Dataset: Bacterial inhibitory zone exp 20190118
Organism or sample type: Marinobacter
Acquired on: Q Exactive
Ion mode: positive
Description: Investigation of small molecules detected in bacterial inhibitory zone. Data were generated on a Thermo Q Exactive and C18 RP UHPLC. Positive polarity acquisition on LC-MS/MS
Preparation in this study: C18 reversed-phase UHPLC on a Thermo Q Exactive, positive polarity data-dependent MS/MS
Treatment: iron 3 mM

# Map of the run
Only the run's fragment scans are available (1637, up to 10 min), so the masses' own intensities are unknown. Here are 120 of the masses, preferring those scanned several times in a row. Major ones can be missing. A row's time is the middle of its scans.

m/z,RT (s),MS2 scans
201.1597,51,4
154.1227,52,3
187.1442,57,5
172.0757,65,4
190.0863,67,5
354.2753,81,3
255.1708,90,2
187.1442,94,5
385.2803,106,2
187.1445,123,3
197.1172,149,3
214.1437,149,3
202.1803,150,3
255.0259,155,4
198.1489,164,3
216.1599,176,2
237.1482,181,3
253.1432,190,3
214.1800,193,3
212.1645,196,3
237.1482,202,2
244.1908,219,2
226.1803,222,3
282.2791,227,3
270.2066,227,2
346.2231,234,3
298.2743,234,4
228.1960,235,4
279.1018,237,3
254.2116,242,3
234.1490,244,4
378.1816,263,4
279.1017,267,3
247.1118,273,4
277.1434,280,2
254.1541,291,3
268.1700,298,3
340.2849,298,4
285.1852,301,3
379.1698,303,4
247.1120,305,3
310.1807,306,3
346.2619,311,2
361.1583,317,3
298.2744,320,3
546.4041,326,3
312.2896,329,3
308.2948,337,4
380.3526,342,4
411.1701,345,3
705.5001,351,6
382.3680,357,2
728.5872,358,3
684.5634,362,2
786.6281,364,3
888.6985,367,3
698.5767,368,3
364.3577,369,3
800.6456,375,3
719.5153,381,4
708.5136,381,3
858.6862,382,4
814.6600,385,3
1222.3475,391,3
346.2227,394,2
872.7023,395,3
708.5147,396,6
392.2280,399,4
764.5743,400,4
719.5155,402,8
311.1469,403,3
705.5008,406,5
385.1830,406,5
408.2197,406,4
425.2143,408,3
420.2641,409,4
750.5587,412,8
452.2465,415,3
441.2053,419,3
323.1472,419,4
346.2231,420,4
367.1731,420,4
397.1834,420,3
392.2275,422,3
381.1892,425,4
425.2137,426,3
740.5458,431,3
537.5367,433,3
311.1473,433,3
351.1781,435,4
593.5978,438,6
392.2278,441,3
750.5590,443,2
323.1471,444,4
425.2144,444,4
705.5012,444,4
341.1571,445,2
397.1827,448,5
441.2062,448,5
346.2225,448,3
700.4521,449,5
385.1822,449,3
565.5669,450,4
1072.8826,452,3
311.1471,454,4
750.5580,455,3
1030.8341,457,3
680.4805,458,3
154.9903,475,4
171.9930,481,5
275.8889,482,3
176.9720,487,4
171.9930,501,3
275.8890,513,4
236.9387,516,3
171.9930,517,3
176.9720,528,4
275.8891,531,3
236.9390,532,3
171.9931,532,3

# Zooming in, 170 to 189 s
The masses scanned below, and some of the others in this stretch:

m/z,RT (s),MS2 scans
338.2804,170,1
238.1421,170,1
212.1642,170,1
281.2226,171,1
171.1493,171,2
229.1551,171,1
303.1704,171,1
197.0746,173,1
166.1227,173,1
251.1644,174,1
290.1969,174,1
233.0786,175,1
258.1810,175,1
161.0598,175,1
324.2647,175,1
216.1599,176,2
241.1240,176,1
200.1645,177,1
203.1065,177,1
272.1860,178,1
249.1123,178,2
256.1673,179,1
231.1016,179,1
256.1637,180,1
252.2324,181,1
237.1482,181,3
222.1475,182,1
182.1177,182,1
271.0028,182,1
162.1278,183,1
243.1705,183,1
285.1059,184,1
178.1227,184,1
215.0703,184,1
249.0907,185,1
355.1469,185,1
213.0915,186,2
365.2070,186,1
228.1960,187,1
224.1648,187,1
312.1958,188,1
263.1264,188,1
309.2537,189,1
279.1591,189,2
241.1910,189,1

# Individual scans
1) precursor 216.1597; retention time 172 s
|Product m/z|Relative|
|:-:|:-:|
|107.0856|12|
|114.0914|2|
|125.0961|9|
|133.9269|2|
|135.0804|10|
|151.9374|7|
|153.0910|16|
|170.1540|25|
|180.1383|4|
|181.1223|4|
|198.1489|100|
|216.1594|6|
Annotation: C11H22NO3+; most likely C11H21NO3 as [M+H]+. No structure assigned. (p = 0.80).
Peak assignments:
107.0856 C8H11+
125.0961 C8H13O+ (C3H9NO2 lost)
135.0804 C9H11O+
153.0910 C9H13O2+
170.1540 C10H20NO+ (CH2O2 lost)
181.1223 C11H17O2+ (H2O + NH3 lost)
198.1489 C11H20NO2+ (H2O lost)
216.1594 precursor
Structure candidates for C11H21NO3 [M+H]+, most likely first:
CN(C)C(=O)CCCCCCCC(=O)O (in silico), p=0.19
none of these, p=0.81

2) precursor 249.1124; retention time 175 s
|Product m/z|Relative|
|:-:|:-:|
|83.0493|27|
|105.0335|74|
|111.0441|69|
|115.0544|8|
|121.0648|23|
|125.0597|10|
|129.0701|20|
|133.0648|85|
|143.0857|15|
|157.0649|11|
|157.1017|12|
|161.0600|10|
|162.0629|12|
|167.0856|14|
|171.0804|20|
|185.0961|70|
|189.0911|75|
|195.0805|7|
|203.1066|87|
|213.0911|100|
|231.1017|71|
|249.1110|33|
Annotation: C14H17O4+; most likely C14H16O4 as [M+H]+. No structure assigned. (p = 0.87).
Peak assignments:
83.0493 C5H7O+
105.0335 C7H5O+
111.0441 C6H7O2+
115.0544 C9H7+
121.0648 C8H9O+
125.0597 C7H9O2+
129.0701 C10H9+
133.0648 C9H9O+
143.0857 C11H11+
157.0649 C11H9O+ (C3H8O3 lost)
157.1017 C12H13+ (C2H4O4 lost)
161.0600 C10H9O2+ (C4H8O2 lost)
167.0856 C13H11+
171.0804 C12H11O+ (C2H6O3 lost)
185.0961 C13H13O+ (CH2O2 + H2O lost)
189.0911 C12H13O2+ (C2H4O2 lost)
195.0805 C14H11O+ (3 H2O lost)
203.1066 C13H15O2+ (CH2O2 lost)
213.0911 C14H13O2+ (2 H2O lost)
231.1017 C14H15O3+ (H2O lost)
249.1110 precursor

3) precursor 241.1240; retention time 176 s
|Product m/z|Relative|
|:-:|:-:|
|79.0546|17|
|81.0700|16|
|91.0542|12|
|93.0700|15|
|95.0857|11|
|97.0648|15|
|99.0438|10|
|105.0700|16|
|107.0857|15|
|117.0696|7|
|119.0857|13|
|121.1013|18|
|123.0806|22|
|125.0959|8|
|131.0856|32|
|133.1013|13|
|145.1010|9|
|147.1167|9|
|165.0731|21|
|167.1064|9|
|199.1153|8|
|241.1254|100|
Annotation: Fragments with one fitting formula: 147.1167 C11H15+, 145.1010 C11H13+, 133.1013 C10H13+, 131.0856 C10H11+, 121.1013 C9H13+, 119.0857 C9H11+, 107.0857 C8H11+, 105.0700 C8H9+, 95.0857 C7H11+, 93.0700 C7H9+, 91.0542 C7H7+, 81.0700 C6H9+, 79.0546 C6H7+. Commonly read as 91.0542 (benzyl or tropylium), though other structures fit.

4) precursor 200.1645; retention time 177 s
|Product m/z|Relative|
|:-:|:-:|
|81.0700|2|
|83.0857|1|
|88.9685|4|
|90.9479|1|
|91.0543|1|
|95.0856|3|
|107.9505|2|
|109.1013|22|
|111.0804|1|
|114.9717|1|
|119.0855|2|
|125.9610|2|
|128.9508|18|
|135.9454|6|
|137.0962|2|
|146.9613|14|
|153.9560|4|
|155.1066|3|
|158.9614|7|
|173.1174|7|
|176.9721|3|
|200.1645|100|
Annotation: Ion formula probably C11H22NO2+. The call may need more than this one scan.

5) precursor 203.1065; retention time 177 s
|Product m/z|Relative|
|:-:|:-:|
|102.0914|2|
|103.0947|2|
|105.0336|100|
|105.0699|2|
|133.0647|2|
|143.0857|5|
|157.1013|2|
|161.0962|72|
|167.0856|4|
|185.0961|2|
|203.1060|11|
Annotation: The ion is C13H15O2+. (p = 0.99).
Peak assignments:
105.0336 C7H5O+ (C6H10O lost)
143.0857 C11H11+ (C2H4O2 lost)
161.0962 C11H13O+ (C2H2O lost)
203.1060 precursor

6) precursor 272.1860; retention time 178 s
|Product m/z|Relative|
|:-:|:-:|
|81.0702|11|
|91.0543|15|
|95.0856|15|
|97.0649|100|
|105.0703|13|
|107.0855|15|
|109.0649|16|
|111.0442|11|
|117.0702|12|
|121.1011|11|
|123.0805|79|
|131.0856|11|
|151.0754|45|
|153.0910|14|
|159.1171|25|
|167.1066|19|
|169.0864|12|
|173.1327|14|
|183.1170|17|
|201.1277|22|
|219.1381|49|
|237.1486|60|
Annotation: Ion formula probably C14H26NO4+. (p = 0.79).
Peak assignments:
81.0702 C6H9+
91.0543 C7H7+
95.0856 C7H11+
97.0649 C6H9O+
105.0703 C8H9+
107.0855 C8H11+
109.0649 C7H9O+
111.0442 C6H7O2+
117.0702 C9H9+
121.1011 C9H13+
131.0856 C10H11+
153.0910 C9H13O2+
159.1171 C12H15+
167.1066 C10H15O2+
169.0864 C9H13O3+
173.1327 C13H17+
183.1170 C14H15+
201.1277 C14H17O+
219.1381 C14H19O2+ (2 H2O + NH3 lost)
237.1486 C14H21O3+ (H2O + NH3 lost)

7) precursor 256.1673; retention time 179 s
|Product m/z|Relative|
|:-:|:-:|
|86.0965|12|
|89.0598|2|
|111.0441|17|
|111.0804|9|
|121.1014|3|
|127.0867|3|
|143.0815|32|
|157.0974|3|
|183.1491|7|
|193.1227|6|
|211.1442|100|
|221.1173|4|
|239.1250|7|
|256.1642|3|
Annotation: C12H22N3O3+; most likely C12H21N3O3 as [M+H]+. No structure assigned. (p = 0.86). Class: Carboxylic acids and derivatives.
Peak assignments:
86.0965 C5H12N+
111.0441 C6H7O2+
111.0804 C7H11O+
143.0815 C6H11N2O2+
183.1491 C10H19N2O+ (C2H3NO2 lost)
211.1442 C11H19N2O2+ (CH3NO lost)
256.1642 precursor

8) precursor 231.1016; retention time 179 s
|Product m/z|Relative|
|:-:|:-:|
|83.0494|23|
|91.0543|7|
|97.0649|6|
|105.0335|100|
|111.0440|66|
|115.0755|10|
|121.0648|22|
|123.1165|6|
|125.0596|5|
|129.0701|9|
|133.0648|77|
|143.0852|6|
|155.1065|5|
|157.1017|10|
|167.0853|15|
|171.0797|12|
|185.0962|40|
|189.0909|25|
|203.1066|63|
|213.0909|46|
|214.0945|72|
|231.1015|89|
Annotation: Appears at about the same time as scan 2, and together they fit one molecule, C14H16O4, as [M+H]+ there and [M+H-H2O]+ here. So this ion is probably C14H15O3+.
Peak assignments:
83.0494 C5H7O+
91.0543 C7H7+
97.0649 C6H9O+
105.0335 C7H5O+
111.0440 C6H7O2+
115.0755 C6H11O2+
121.0648 C8H9O+
125.0596 C7H9O2+
129.0701 C10H9+
133.0648 C9H9O+ (C5H6O2 lost)
143.0852 C11H11+ (C3H4O3 lost)
157.1017 C12H13+ (C2H2O3 lost)
167.0853 C13H11+ (CH2O2 + H2O lost)
171.0797 C12H11O+ (C2H4O2 lost)
185.0962 C13H13O+ (CH2O2 lost)
189.0909 C12H13O2+ (C2H2O lost)
203.1066 C13H15O2+ (CO lost)
213.0909 C14H13O2+ (H2O lost)
231.1015 precursor

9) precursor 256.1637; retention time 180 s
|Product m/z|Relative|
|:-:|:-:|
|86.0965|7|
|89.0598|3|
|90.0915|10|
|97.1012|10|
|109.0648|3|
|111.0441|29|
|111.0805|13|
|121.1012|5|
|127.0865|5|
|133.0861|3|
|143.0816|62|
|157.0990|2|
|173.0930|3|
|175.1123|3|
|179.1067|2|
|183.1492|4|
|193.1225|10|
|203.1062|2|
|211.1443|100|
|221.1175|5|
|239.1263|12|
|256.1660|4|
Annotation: C12H22N3O3+; most likely C12H21N3O3 as [M+H]+. No structure assigned. (p = 0.72).
Peak assignments:
86.0965 C5H12N+
90.0915 C4H12NO+
97.1012 C7H13+
111.0441 C6H7O2+
111.0805 C7H11O+
121.1012 C9H13+
127.0865 C6H11N2O+
143.0816 C6H11N2O2+
183.1492 C10H19N2O+ (C2H3NO2 lost)
211.1443 C11H19N2O2+ (CH3NO lost)
256.1660 precursor

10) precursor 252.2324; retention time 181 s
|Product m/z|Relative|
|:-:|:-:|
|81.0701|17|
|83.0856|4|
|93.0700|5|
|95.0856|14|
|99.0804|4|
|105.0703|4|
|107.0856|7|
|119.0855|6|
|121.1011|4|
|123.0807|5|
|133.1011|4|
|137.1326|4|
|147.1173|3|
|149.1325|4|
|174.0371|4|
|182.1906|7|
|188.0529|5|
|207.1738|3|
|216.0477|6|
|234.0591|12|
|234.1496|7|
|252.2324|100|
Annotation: C16H30NO+; most likely C16H29NO as [M+H]+. No structure assigned. This scan alone may not settle the call. (p = 0.72).
Peak assignments:
81.0701 C6H9+
83.0856 C6H11+
93.0700 C7H9+
95.0856 C7H11+
99.0804 C6H11O+
105.0703 C8H9+
107.0856 C8H11+
119.0855 C9H11+
121.1011 C9H13+
133.1011 C10H13+
137.1326 C10H17+
149.1325 C11H17+
182.1906 C12H24N+ (C4H6O lost)
207.1738 C14H23O+ (C2H7N lost)
252.2324 precursor

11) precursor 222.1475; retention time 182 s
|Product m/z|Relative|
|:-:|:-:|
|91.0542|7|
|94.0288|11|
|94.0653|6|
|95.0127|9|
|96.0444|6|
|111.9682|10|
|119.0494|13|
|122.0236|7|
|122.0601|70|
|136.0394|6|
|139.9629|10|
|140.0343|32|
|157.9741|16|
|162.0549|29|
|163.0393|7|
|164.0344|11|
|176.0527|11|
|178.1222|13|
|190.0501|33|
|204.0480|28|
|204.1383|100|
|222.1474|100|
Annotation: Neutral losses: H2O to 204.1383. Fragments with one fitting formula: 95.0127 C5H3O2+, 94.0653 C6H8N+, 91.0542 C7H7+.

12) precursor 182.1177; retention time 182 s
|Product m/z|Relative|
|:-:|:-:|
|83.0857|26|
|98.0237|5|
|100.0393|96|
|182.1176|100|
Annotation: The ion is C10H16NO2+. (p = 0.99).
Peak assignments:
83.0857 C6H11+ (C4H5NO2 lost)
98.0237 C4H4NO2+ (C6H12 lost)
100.0393 C4H6NO2+ (C6H10 lost)
182.1176 precursor

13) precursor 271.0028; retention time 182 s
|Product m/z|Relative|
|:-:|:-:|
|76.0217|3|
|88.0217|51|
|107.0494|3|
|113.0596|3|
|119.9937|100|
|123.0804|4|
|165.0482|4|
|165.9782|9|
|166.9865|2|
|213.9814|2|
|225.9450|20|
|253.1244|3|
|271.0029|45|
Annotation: C10H11N2OS3+; most likely C10H10N2OS3 as [M+H]+. No structure assigned. (p = 0.85).
Peak assignments:
88.0217 C3H6NS+
119.9937 C3H6NS2+
165.0482 C8H9N2S+
165.9782 C7H4NS2+
271.0029 precursor

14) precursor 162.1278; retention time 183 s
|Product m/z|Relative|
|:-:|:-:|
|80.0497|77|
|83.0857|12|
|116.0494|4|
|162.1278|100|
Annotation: The ion is C11H16N+. (p = 0.99). Class: Pyridines and derivatives.
Peak assignments:
80.0497 C5H6N+ (C6H10 lost)
83.0857 C6H11+ (C5H5N lost)
162.1278 precursor
Structure candidates for C11H16N [M]+, most likely first:
1-cyclohexylpyridin-1-ium, c1cc[n+](C2CCCCC2)cc1, p=0.08
1-hex-2-enylpyridin-1-ium, CCCC=CC[n+]1ccccc1, p=0.06
none of these, p=0.86

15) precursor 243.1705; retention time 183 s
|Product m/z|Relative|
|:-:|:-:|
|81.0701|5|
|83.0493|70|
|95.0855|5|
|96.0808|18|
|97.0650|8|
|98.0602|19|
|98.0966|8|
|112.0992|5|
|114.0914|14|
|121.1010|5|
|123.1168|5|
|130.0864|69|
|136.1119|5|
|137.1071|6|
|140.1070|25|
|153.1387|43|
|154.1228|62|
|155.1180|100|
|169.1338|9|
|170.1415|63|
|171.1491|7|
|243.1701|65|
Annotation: The ion is C12H23N2O3+. (p = 0.98).
Peak assignments:
81.0701 C6H9+
83.0493 C5H7O+
95.0855 C7H11+
96.0808 C6H10N+
97.0650 C6H9O+
98.0602 C5H8NO+
98.0966 C6H12N+
114.0914 C6H12NO+
121.1010 C9H13+
123.1168 C9H15+
130.0864 C6H12NO2+
136.1119 C9H14N+
137.1071 C8H13N2+
140.1070 C8H14NO+
153.1387 C9H17N2+ (C3H6O3 lost)
154.1228 C9H16NO+ (C3H7NO2 lost)
155.1180 C8H15N2O+ (C4H8O2 lost)
169.1338 C9H17N2O+ (C3H6O2 lost)
171.1491 C9H19N2O+ (C3H4O2 lost)
243.1701 precursor

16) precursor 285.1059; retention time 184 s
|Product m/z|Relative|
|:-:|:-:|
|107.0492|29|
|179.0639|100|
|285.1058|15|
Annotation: C16H17N2OS+; most likely C16H16N2OS as [M+H]+. No structure assigned. (p = 0.95).
Peak assignments:
107.0492 C7H7O+
179.0639 C9H11N2S+
285.1058 precursor

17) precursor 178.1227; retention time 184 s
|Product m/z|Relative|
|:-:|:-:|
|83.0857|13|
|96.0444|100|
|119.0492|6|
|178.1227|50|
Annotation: C11H16NO+; most likely C11H15NO as [M+H]+. No structure assigned. (p = 0.75).
Peak assignments:
83.0857 C6H11+ (C5H5NO lost)
96.0444 C5H6NO+ (C6H10 lost)
119.0492 C8H7O+ (C3H9N lost)
178.1227 precursor

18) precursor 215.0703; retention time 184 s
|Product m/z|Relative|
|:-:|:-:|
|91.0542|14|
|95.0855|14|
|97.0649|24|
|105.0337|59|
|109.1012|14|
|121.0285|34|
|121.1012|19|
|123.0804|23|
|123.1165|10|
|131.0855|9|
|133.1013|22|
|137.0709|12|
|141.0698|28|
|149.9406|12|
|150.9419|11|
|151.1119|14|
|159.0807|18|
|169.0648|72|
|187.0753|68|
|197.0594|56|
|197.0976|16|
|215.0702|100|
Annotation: The ion is C13H11O3+. (p = 0.99).
Peak assignments:
91.0542 C7H7+
105.0337 C7H5O+
121.0285 C7H5O2+ (C6H6O lost)
131.0855 C10H11+ (C3O3 lost)
141.0698 C11H9+ (C2H2O3 lost)
159.0807 C11H11O+ (C2O2 lost)
169.0648 C12H9O+ (CH2O2 lost)
187.0753 C12H11O2+ (CO lost)
197.0594 C13H9O2+ (H2O lost)
215.0702 precursor

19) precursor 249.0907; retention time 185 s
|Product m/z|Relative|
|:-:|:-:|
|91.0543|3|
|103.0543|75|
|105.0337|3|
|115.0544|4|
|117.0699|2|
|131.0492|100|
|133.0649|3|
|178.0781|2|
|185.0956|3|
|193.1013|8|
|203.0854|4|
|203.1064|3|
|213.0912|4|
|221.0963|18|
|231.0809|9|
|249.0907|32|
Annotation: The ion is C17H13O2+. (p = 1.00).
Peak assignments:
103.0543 C8H7+
131.0492 C9H7O+
193.1013 C15H13+ (C2O2 lost)
221.0963 C16H13O+ (CO lost)
231.0809 C17H11O+ (H2O lost)
249.0907 precursor

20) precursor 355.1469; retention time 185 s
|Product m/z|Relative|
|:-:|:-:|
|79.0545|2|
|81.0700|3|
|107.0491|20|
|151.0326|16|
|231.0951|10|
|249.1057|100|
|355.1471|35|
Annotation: C20H23N2O2S+; most likely C20H22N2O2S as [M+H]+. No structure assigned. (p = 0.89).
Peak assignments:
107.0491 C7H7O+
151.0326 C7H7N2S+
231.0951 C13H15N2S+
249.1057 C13H17N2OS+
355.1471 precursor

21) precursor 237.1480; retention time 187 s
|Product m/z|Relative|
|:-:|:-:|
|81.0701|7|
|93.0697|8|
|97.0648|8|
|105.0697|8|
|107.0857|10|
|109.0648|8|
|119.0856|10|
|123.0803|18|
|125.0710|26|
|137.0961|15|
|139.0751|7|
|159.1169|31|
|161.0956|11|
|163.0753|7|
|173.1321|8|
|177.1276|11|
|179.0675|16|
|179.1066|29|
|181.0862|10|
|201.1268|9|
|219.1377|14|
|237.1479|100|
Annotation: The ion is C14H21O3+. (p = 1.00).
Peak assignments:
81.0701 C6H9+
93.0697 C7H9+
97.0648 C6H9O+
105.0697 C8H9+
107.0857 C8H11+
109.0648 C7H9O+
119.0856 C9H11+
137.0961 C9H13O+
139.0751 C8H11O2+ (C6H10O lost)
159.1169 C12H15+ (C2H6O3 lost)
161.0956 C11H13O+ (C3H8O2 lost)
163.0753 C10H11O2+ (C4H10O lost)
173.1321 C13H17+ (CH2O2 + H2O lost)
177.1276 C12H17O+ (C2H4O2 lost)
179.1066 C11H15O2+ (C3H6O lost)
181.0862 C10H13O3+ (C4H8 lost)
201.1268 C14H17O+ (2 H2O lost)
219.1377 C14H19O2+ (H2O lost)
237.1479 precursor
Structure candidates for C14H20O3 [M+H]+, most likely first:
CC(=O)C=C(C)C12OOC(C=C1C)CC2(C)C, p=0.10
none of these, p=0.90

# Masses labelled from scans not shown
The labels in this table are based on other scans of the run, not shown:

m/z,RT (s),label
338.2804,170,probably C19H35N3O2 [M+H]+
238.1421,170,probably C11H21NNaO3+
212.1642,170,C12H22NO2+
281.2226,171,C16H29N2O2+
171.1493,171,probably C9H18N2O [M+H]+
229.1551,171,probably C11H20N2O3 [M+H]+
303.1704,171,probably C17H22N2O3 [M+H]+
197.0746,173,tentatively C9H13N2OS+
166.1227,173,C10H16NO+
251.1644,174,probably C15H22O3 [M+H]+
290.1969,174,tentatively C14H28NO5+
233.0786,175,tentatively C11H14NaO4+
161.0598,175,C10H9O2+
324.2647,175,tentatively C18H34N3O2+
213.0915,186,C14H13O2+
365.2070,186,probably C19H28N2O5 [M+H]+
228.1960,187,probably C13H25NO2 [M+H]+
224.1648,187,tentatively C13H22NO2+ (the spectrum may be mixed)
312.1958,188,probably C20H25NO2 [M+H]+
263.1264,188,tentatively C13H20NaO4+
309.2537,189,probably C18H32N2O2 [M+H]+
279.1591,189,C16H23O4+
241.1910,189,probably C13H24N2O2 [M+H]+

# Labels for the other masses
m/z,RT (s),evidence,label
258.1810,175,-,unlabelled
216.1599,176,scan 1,probably C11H21NO3 [M+H]+
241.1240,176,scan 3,unlabelled
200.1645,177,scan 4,tentatively C11H22NO2+
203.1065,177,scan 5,C13H15O2+
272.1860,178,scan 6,tentatively C14H26NO4+
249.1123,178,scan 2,probably C14H16O4 [M+H]+
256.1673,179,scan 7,probably C12H21N3O3 [M+H]+
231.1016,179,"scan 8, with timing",probably [M+H-H2O]+ of the molecule that gives 249.1123 (C14H16O4)
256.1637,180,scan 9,probably C12H21N3O3 [M+H]+
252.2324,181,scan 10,probably C16H29NO [M+H]+
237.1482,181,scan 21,C14H21O3+
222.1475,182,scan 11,unlabelled
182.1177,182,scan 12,C10H16NO2+
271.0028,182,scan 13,probably C10H10N2OS3 [M+H]+
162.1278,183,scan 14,C11H16N+
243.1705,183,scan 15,C12H23N2O3+
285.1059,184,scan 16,probably C16H16N2OS [M+H]+
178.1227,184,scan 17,probably C11H15NO [M+H]+
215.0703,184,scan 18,C13H11O3+
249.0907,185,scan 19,C17H13O2+
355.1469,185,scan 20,probably C20H22N2O2S [M+H]+

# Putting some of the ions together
- At 178 s, 2 masses probably come from one molecule, C14H16O4: 249.1123 [M+H]+ and 231.1016 [M+H-H2O]+.